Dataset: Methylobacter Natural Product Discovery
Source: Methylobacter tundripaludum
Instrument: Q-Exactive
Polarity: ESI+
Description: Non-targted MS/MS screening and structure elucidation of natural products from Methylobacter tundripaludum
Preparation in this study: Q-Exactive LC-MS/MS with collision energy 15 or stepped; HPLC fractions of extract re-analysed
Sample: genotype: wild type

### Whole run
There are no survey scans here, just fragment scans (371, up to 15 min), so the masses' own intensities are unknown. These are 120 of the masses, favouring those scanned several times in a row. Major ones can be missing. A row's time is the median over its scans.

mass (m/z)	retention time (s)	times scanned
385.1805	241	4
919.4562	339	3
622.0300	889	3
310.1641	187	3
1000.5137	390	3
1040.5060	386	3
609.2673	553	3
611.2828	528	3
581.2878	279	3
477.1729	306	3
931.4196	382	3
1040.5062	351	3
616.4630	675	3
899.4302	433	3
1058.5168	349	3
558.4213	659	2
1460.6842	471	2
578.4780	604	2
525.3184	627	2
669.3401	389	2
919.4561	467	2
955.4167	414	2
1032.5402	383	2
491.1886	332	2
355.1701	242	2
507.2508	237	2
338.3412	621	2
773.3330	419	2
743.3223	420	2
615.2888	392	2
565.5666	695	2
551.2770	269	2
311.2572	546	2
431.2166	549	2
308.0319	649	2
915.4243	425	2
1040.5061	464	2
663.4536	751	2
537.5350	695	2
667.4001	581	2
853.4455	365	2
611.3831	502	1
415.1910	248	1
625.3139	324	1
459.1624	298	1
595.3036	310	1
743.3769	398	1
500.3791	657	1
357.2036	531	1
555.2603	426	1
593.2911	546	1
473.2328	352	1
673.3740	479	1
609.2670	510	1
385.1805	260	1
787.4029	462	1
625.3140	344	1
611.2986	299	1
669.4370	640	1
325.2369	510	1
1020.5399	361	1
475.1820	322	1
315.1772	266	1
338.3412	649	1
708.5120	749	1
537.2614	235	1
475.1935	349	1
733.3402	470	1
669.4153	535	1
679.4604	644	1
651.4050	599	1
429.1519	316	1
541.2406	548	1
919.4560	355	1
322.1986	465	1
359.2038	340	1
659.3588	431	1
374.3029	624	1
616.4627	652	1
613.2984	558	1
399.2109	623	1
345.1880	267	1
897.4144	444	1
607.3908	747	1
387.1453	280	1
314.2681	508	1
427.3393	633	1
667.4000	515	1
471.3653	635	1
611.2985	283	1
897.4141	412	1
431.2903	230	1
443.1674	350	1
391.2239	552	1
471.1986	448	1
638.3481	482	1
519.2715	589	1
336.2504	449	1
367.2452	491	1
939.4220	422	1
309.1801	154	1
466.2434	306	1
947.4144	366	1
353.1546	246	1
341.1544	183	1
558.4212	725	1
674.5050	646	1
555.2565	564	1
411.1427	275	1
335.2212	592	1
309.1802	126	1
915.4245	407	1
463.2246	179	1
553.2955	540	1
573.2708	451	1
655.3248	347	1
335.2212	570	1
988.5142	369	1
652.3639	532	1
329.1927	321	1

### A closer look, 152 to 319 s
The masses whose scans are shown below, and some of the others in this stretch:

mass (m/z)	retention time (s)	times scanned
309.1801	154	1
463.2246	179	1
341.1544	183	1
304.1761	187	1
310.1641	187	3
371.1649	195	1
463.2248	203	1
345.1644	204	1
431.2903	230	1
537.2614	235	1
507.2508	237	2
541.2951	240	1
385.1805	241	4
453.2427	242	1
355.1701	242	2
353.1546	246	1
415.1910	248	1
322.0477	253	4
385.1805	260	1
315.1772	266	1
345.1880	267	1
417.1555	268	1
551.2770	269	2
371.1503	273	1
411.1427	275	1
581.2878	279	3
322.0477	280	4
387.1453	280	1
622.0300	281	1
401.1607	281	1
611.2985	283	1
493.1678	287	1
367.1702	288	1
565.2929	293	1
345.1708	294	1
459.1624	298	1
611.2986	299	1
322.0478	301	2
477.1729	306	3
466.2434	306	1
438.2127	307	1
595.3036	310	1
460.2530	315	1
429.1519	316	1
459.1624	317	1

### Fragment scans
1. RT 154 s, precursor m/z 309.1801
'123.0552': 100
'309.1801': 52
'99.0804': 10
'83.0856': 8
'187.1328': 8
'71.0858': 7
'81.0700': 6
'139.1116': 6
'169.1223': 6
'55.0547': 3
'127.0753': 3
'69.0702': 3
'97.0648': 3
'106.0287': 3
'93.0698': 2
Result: Likely formula C16H25N2O4 ([M]+, ion C16H25N2O4+).
Assigned peaks:
  71.0858 C5H11+
  81.0700 C6H9+
  83.0856 C6H11+
  99.0804 C6H11O+
  123.0552 C6H7N2O+ loss of C10H18O3
  139.1116 C9H15O+ loss of C7H10N2O3
  169.1223 C10H17O2+ loss of C6H8N2O2
  187.1328 C10H19O3+ loss of C6H6N2O
  309.1801 C16H25N2O4+ precursor

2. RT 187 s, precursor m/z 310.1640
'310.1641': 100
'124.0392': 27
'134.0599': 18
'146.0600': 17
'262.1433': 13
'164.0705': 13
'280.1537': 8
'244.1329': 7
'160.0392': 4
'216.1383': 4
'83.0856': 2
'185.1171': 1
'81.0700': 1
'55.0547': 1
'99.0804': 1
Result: Tentative composition C16H24NO5+.
Assigned peaks:
  81.0700 C6H9+
  83.0856 C6H11+
  124.0392 C6H6NO2+ loss of C10H18O3
  134.0599 C8H8NO+ loss of C8H16O4
  146.0600 C9H8NO+ loss of C7H16O4
  160.0392 C9H6NO2+
  164.0705 C9H10NO2+ loss of C7H14O3
  185.1171 C10H17O3+ loss of C6H7NO2
  216.1383 C14H18NO+ loss of C2H6O4
  244.1329 C15H18NO2+
  262.1433 C15H20NO3+ loss of CH4O2
  280.1537 C15H22NO4+ loss of CH2O
  310.1641 C16H24NO5+ precursor

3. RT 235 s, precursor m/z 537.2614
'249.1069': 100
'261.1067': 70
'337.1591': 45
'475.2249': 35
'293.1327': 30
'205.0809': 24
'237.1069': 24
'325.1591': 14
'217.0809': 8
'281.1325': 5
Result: Tentative formulas, best first: C27H41N2O7S+ 0.08.

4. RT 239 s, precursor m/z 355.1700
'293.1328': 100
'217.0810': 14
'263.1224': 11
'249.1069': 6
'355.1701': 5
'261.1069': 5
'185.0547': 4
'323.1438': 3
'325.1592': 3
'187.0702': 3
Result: Tentative composition C12H24N6NaO5+.
Assigned peaks:
  249.1069 C8H14N6NaO2+ loss of C4H10O3
  263.1224 C9H16N6NaO2+ loss of C3H8O3
  293.1328 C10H18N6NaO3+ loss of C2H6O2
  355.1701 C12H24N6NaO5+ precursor
Structure candidates for C12H24N6O5 [M+Na]+, most likely first:
  20% COCN(COC)c1nc(NCO)nc(N(COC)COC)n1
  15% COCNc1nc(N(CO)COC)nc(N(COC)COC)n1
  65% none of these

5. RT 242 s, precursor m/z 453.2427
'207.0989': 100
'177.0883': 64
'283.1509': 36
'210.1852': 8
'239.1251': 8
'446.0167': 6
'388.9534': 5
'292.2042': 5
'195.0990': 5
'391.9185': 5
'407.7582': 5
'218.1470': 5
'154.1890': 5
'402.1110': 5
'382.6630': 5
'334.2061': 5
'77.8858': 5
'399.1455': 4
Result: Ion C21H34FN6O2S+; neutral C21H33FN6O2S, RDBE 8; structure open.
Assigned peaks:
  177.0883 C7H9N6+
  195.0990 C7H11N6O+
  207.0989 C8H11N6O+
  210.1852 C13H24NO+
  239.1251 C9H15N6O2+

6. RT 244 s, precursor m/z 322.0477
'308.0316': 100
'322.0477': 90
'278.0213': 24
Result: Tentative formulas, best first: C14H13NO6P+ 0.11; C15H13ClNO5+ 0.09.

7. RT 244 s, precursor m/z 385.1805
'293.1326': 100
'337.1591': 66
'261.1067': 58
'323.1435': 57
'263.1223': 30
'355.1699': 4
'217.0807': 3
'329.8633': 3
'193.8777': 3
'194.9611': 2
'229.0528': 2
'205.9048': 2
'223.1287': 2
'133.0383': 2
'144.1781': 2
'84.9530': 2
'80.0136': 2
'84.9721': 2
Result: [M+Na]+ of C13H26N6O6; best candidate, uncertain: COCN(CO)c1nc(N(CO)COC)nc(N(COC)COC)n1.
Assigned peaks:
  261.1067 C8H18N2NaO6+ loss of C5H8N4
  293.1326 C10H18N6NaO3+ loss of C3H8O3
  323.1435 C11H20N6NaO4+ loss of C2H6O2
  337.1591 C12H22N6NaO4+ loss of CH4O2
Structure candidates for C13H26N6O6 [M+Na]+, most likely first:
  52% COCN(CO)c1nc(N(CO)COC)nc(N(COC)COC)n1
  10% COCN(COC)c1nc(N(CO)CO)nc(N(COC)COC)n1
  38% none of these

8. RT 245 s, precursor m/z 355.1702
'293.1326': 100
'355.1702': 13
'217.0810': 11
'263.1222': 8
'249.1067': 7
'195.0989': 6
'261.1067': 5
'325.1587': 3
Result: Tentative composition C12H24N6NaO5+.
Assigned peaks:
  249.1067 C8H14N6NaO2+ loss of C4H10O3
  263.1222 C9H16N6NaO2+ loss of C3H8O3
  293.1326 C10H18N6NaO3+ loss of C2H6O2
  355.1702 C12H24N6NaO5+ precursor
Structure candidates for C12H24N6O5 [M+Na]+, most likely first:
  20% COCN(COC)c1nc(NCO)nc(N(COC)COC)n1
  15% COCNc1nc(N(CO)COC)nc(N(COC)COC)n1
  65% none of these

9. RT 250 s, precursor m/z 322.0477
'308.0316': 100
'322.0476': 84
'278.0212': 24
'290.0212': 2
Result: Tentative formulas, best first: C14H13NO6P+ 0.13; C15H13ClNO5+ 0.09.

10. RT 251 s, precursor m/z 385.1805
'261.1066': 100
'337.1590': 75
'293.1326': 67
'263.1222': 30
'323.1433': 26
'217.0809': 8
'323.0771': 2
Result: Tentative composition C13H26N6NaO6+.
Assigned peaks:
  261.1066 C8H18N2NaO6+ loss of C5H8N4
  293.1326 C10H18N6NaO3+ loss of C3H8O3
  323.1433 C11H20N6NaO4+ loss of C2H6O2
  337.1590 C12H22N6NaO4+ loss of CH4O2
Structure candidates for C13H26N6O6 [M+Na]+, most likely first:
  31% COCN(COC)c1nc(N(CO)CO)nc(N(COC)COC)n1
  12% COCN(CO)c1nc(N(CO)COC)nc(N(COC)COC)n1
  57% none of these

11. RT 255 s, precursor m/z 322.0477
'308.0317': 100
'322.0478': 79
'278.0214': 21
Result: Tentative formulas, best first: C14H13NO6P+ 0.11; C15H13ClNO5+ 0.09.

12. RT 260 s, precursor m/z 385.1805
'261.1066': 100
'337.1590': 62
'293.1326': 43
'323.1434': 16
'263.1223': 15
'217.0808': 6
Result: Tentative composition C13H26N6NaO6+.
Assigned peaks:
  261.1066 C8H18N2NaO6+ loss of C5H8N4
  293.1326 C10H18N6NaO3+ loss of C3H8O3
  323.1434 C11H20N6NaO4+ loss of C2H6O2
  337.1590 C12H22N6NaO4+ loss of CH4O2
Structure candidates for C13H26N6O6 [M+Na]+, most likely first:
  32% COCN(COC)c1nc(N(CO)CO)nc(N(COC)COC)n1
  12% COCN(CO)c1nc(N(CO)COC)nc(N(COC)COC)n1
  56% none of these

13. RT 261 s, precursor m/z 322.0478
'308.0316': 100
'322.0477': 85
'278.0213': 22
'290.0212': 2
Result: Tentative formulas, best first: C14H13NO6P+ 0.11; C15H13ClNO5+ 0.09.

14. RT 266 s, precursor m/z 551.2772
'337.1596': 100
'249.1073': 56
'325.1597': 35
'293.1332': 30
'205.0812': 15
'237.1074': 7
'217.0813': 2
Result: Tentative formulas, best first: C28H43N2O7S+ 0.10.

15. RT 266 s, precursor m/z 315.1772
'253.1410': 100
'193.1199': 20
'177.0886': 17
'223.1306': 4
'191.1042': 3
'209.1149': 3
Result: No confident match or formula.

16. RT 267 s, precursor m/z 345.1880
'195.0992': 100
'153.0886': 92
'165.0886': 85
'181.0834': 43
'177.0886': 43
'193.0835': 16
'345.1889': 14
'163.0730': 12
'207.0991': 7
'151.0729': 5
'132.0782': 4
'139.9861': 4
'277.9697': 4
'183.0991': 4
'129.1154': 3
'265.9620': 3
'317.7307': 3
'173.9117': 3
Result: Not annotated.

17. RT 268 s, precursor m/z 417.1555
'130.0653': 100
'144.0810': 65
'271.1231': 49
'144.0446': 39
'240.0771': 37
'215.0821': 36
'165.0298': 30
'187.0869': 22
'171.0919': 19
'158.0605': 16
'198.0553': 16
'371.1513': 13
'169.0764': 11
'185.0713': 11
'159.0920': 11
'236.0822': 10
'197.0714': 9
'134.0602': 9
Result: Likely formula C23H20N4O4 ([M+H]+, ion C23H21N4O4+).
Assigned peaks:
  130.0653 C9H8N+
  134.0602 C8H8NO+
  144.0446 C9H6NO+
  144.0810 C10H10N+
  158.0605 C10H8NO+
  159.0920 C10H11N2+
  165.0298 C7H5N2O3+
  169.0764 C11H9N2+
  171.0919 C11H11N2+
  185.0713 C11H9N2O+
  187.0869 C11H11N2O+
  197.0714 C12H9N2O+
  198.0553 C12H8NO2+
  215.0821 C12H11N2O2+
  236.0822 C14H10N3O+ loss of C9H11NO3
  240.0771 C13H10N3O2+ loss of C10H11NO2
  271.1231 C19H15N2+ loss of C4H6N2O4
  371.1513 C22H19N4O2+ loss of CH2O2

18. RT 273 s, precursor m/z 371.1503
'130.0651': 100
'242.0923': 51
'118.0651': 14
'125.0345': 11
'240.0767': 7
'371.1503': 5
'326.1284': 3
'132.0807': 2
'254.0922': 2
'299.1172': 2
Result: Likely formula C22H18N4O2 ([M+H]+, ion C22H19N4O2+). Class: Indoles and derivatives.
Assigned peaks:
  118.0651 C8H8N+
  125.0345 C5H5N2O2+
  130.0651 C9H8N+
  240.0767 C13H10N3O2+ loss of C9H9N
  242.0923 C13H12N3O2+ loss of C9H7N
  371.1503 C22H19N4O2+ precursor
Structure candidates for C22H18N4O2 [M+H]+, most likely first:
  13% OC1=NC(Cc2c[nH]c3ccccc23)C(O)=NC1=Cc1c[nH]c2ccccc12 (in silico)
  3% Scequinadoline J, CC=C1NC(=O)C(Cc2c[nH]c3ccccc23)n2c1nc1ccccc1c2=O
  3% O=C1NC(Cc2cc3ccccc3[nH]2)C(=O)NC1=Cc1c[nH]c2ccccc12 (in silico)
  81% none of these

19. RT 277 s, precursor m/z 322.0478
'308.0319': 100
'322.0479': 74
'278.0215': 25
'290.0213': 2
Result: Tentative formulas, best first: C14H13NO6P+ 0.08.

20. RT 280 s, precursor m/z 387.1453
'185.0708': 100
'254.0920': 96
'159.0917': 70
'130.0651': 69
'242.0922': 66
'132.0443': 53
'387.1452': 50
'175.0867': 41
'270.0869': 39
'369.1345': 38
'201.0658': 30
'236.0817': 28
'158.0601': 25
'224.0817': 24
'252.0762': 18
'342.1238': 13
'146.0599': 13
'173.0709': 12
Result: Tentative composition C22H19N4O3+.
Assigned peaks:
  130.0651 C9H8N+
  132.0443 C8H6NO+
  146.0599 C9H8NO+
  158.0601 C10H8NO+
  159.0917 C10H11N2+
  173.0709 C10H9N2O+
  175.0867 C10H11N2O+
  185.0708 C11H9N2O+
  201.0658 C11H9N2O2+ loss of C11H10N2O
  224.0817 C13H10N3O+ loss of C9H9NO2
  236.0817 C14H10N3O+ loss of C8H9NO2
  242.0922 C13H12N3O2+ loss of C9H7NO
  252.0762 C14H10N3O2+ loss of C8H9NO
  254.0920 C14H12N3O2+ loss of C8H7NO
  270.0869 C14H12N3O3+ loss of C8H7N
  342.1238 C21H16N3O2+ loss of CH3NO
  369.1345 C22H17N4O2+ loss of H2O
  387.1452 C22H19N4O3+ precursor

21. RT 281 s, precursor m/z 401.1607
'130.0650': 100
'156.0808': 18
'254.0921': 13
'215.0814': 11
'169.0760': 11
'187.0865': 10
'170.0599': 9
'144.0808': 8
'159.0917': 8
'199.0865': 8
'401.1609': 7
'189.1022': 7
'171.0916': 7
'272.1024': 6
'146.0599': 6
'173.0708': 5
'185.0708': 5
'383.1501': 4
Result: Likely formula C23H20N4O3 ([M+H]+, ion C23H21N4O3+).
Assigned peaks:
  130.0650 C9H8N+
  144.0808 C10H10N+
  146.0599 C9H8NO+
  156.0808 C11H10N+
  159.0917 C10H11N2+
  169.0760 C11H9N2+
  170.0599 C11H8NO+
  171.0916 C11H11N2+
  173.0708 C10H9N2O+
  185.0708 C11H9N2O+
  187.0865 C11H11N2O+
  189.1022 C11H13N2O+
  199.0865 C12H11N2O+
  215.0814 C12H11N2O2+ loss of C11H10N2O
  254.0921 C14H12N3O2+ loss of C9H9NO
  272.1024 C14H14N3O3+ loss of C9H7N
  383.1501 C23H19N4O2+ loss of H2O
  401.1609 C23H21N4O3+ precursor

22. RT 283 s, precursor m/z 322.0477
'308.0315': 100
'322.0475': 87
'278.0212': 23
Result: Tentative formulas, best first: C14H13NO6P+ 0.08.

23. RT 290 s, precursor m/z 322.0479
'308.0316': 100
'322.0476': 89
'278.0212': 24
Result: Unknown.

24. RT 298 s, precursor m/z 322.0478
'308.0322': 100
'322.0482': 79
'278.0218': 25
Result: Tentative formulas, best first: C14H13NO6P+ 0.10; C15H13ClNO5+ 0.08.

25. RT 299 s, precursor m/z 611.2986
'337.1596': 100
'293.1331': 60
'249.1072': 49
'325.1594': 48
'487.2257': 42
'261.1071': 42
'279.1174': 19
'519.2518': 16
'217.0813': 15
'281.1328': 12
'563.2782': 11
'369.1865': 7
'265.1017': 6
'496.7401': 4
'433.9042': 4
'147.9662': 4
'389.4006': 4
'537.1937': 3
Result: Tentative formulas, best first: C30H47N2O9S+ 0.09.

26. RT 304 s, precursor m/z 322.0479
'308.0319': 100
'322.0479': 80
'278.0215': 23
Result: Tentative formulas, best first: C14H13NO6P+ 0.08.

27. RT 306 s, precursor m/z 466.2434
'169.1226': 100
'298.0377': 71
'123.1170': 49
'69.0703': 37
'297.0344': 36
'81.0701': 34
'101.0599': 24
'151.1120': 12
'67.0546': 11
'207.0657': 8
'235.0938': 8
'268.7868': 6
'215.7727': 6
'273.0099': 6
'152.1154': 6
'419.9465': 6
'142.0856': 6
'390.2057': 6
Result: By mass alone: 169.1226 C10H17O2+, 151.1120 C10H15O+, 123.1170 C9H15+, 101.0599 C5H9O2+, 81.0701 C6H9+, 69.0703 C5H9+, 67.0546 C5H7+.

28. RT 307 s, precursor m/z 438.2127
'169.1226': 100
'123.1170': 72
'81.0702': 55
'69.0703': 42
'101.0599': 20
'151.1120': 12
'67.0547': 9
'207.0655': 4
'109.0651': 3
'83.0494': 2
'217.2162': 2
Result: Likely formula C22H28O8 ([M+NH4]+, ion C22H32NO8+).
Assigned peaks:
  67.0547 C5H7+
  69.0703 C5H9+
  81.0702 C6H9+
  101.0599 C5H9O2+
  123.1170 C9H15+
  151.1120 C10H15O+
  169.1226 C10H17O2+

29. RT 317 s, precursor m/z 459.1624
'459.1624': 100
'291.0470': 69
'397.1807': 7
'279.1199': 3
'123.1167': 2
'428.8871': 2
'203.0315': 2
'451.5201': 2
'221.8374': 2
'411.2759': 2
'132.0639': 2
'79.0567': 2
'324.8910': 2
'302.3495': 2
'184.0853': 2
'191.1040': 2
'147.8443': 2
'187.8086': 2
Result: Tentative composition C22H28NaO9+.
Assigned peaks:
  291.0470 C12H12NaO7+ loss of C10H16O2
  459.1624 C22H28NaO9+ precursor

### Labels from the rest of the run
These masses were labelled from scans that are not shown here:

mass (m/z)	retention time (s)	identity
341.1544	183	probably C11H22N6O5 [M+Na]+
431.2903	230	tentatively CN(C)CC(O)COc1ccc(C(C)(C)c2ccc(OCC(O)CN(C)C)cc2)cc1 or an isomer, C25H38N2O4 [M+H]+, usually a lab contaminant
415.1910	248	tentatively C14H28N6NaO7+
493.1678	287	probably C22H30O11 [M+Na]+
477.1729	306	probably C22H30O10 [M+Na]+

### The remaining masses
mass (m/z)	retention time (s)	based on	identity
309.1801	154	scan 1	probably C16H25N2O4 [M]+
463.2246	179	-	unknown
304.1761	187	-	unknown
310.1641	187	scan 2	tentatively C16H24NO5+
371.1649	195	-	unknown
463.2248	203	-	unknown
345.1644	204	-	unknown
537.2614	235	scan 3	unknown
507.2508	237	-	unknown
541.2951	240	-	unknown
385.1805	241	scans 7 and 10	tentatively COCN(CO)c1nc(N(CO)COC)nc(N(COC)COC)n1, C13H26N6O6 [M+Na]+, usually a lab contaminant
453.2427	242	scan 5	C21H34FN6O2S+
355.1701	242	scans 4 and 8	tentatively C12H24N6NaO5+
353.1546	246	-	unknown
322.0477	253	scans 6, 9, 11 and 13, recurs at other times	unknown (perhaps background, or a peak's tail)
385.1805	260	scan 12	tentatively C13H26N6NaO6+
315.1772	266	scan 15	unknown
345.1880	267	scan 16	unknown
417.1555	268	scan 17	probably C23H20N4O4 [M+H]+
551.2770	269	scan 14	unknown
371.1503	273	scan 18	probably C22H18N4O2 [M+H]+
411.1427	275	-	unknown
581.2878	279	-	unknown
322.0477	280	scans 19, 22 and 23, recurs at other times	unknown (perhaps background, or a peak's tail)
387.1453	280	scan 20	tentatively C22H19N4O3+
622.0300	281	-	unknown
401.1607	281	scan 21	probably C23H20N4O3 [M+H]+
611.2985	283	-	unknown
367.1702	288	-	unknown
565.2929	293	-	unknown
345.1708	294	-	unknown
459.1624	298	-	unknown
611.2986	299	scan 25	unknown
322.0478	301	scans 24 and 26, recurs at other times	unknown (perhaps background, or a peak's tail)
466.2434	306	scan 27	unknown
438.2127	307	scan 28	probably C22H28O8 [M+NH4]+
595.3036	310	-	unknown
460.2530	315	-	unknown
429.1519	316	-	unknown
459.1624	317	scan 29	tentatively C22H28NaO9+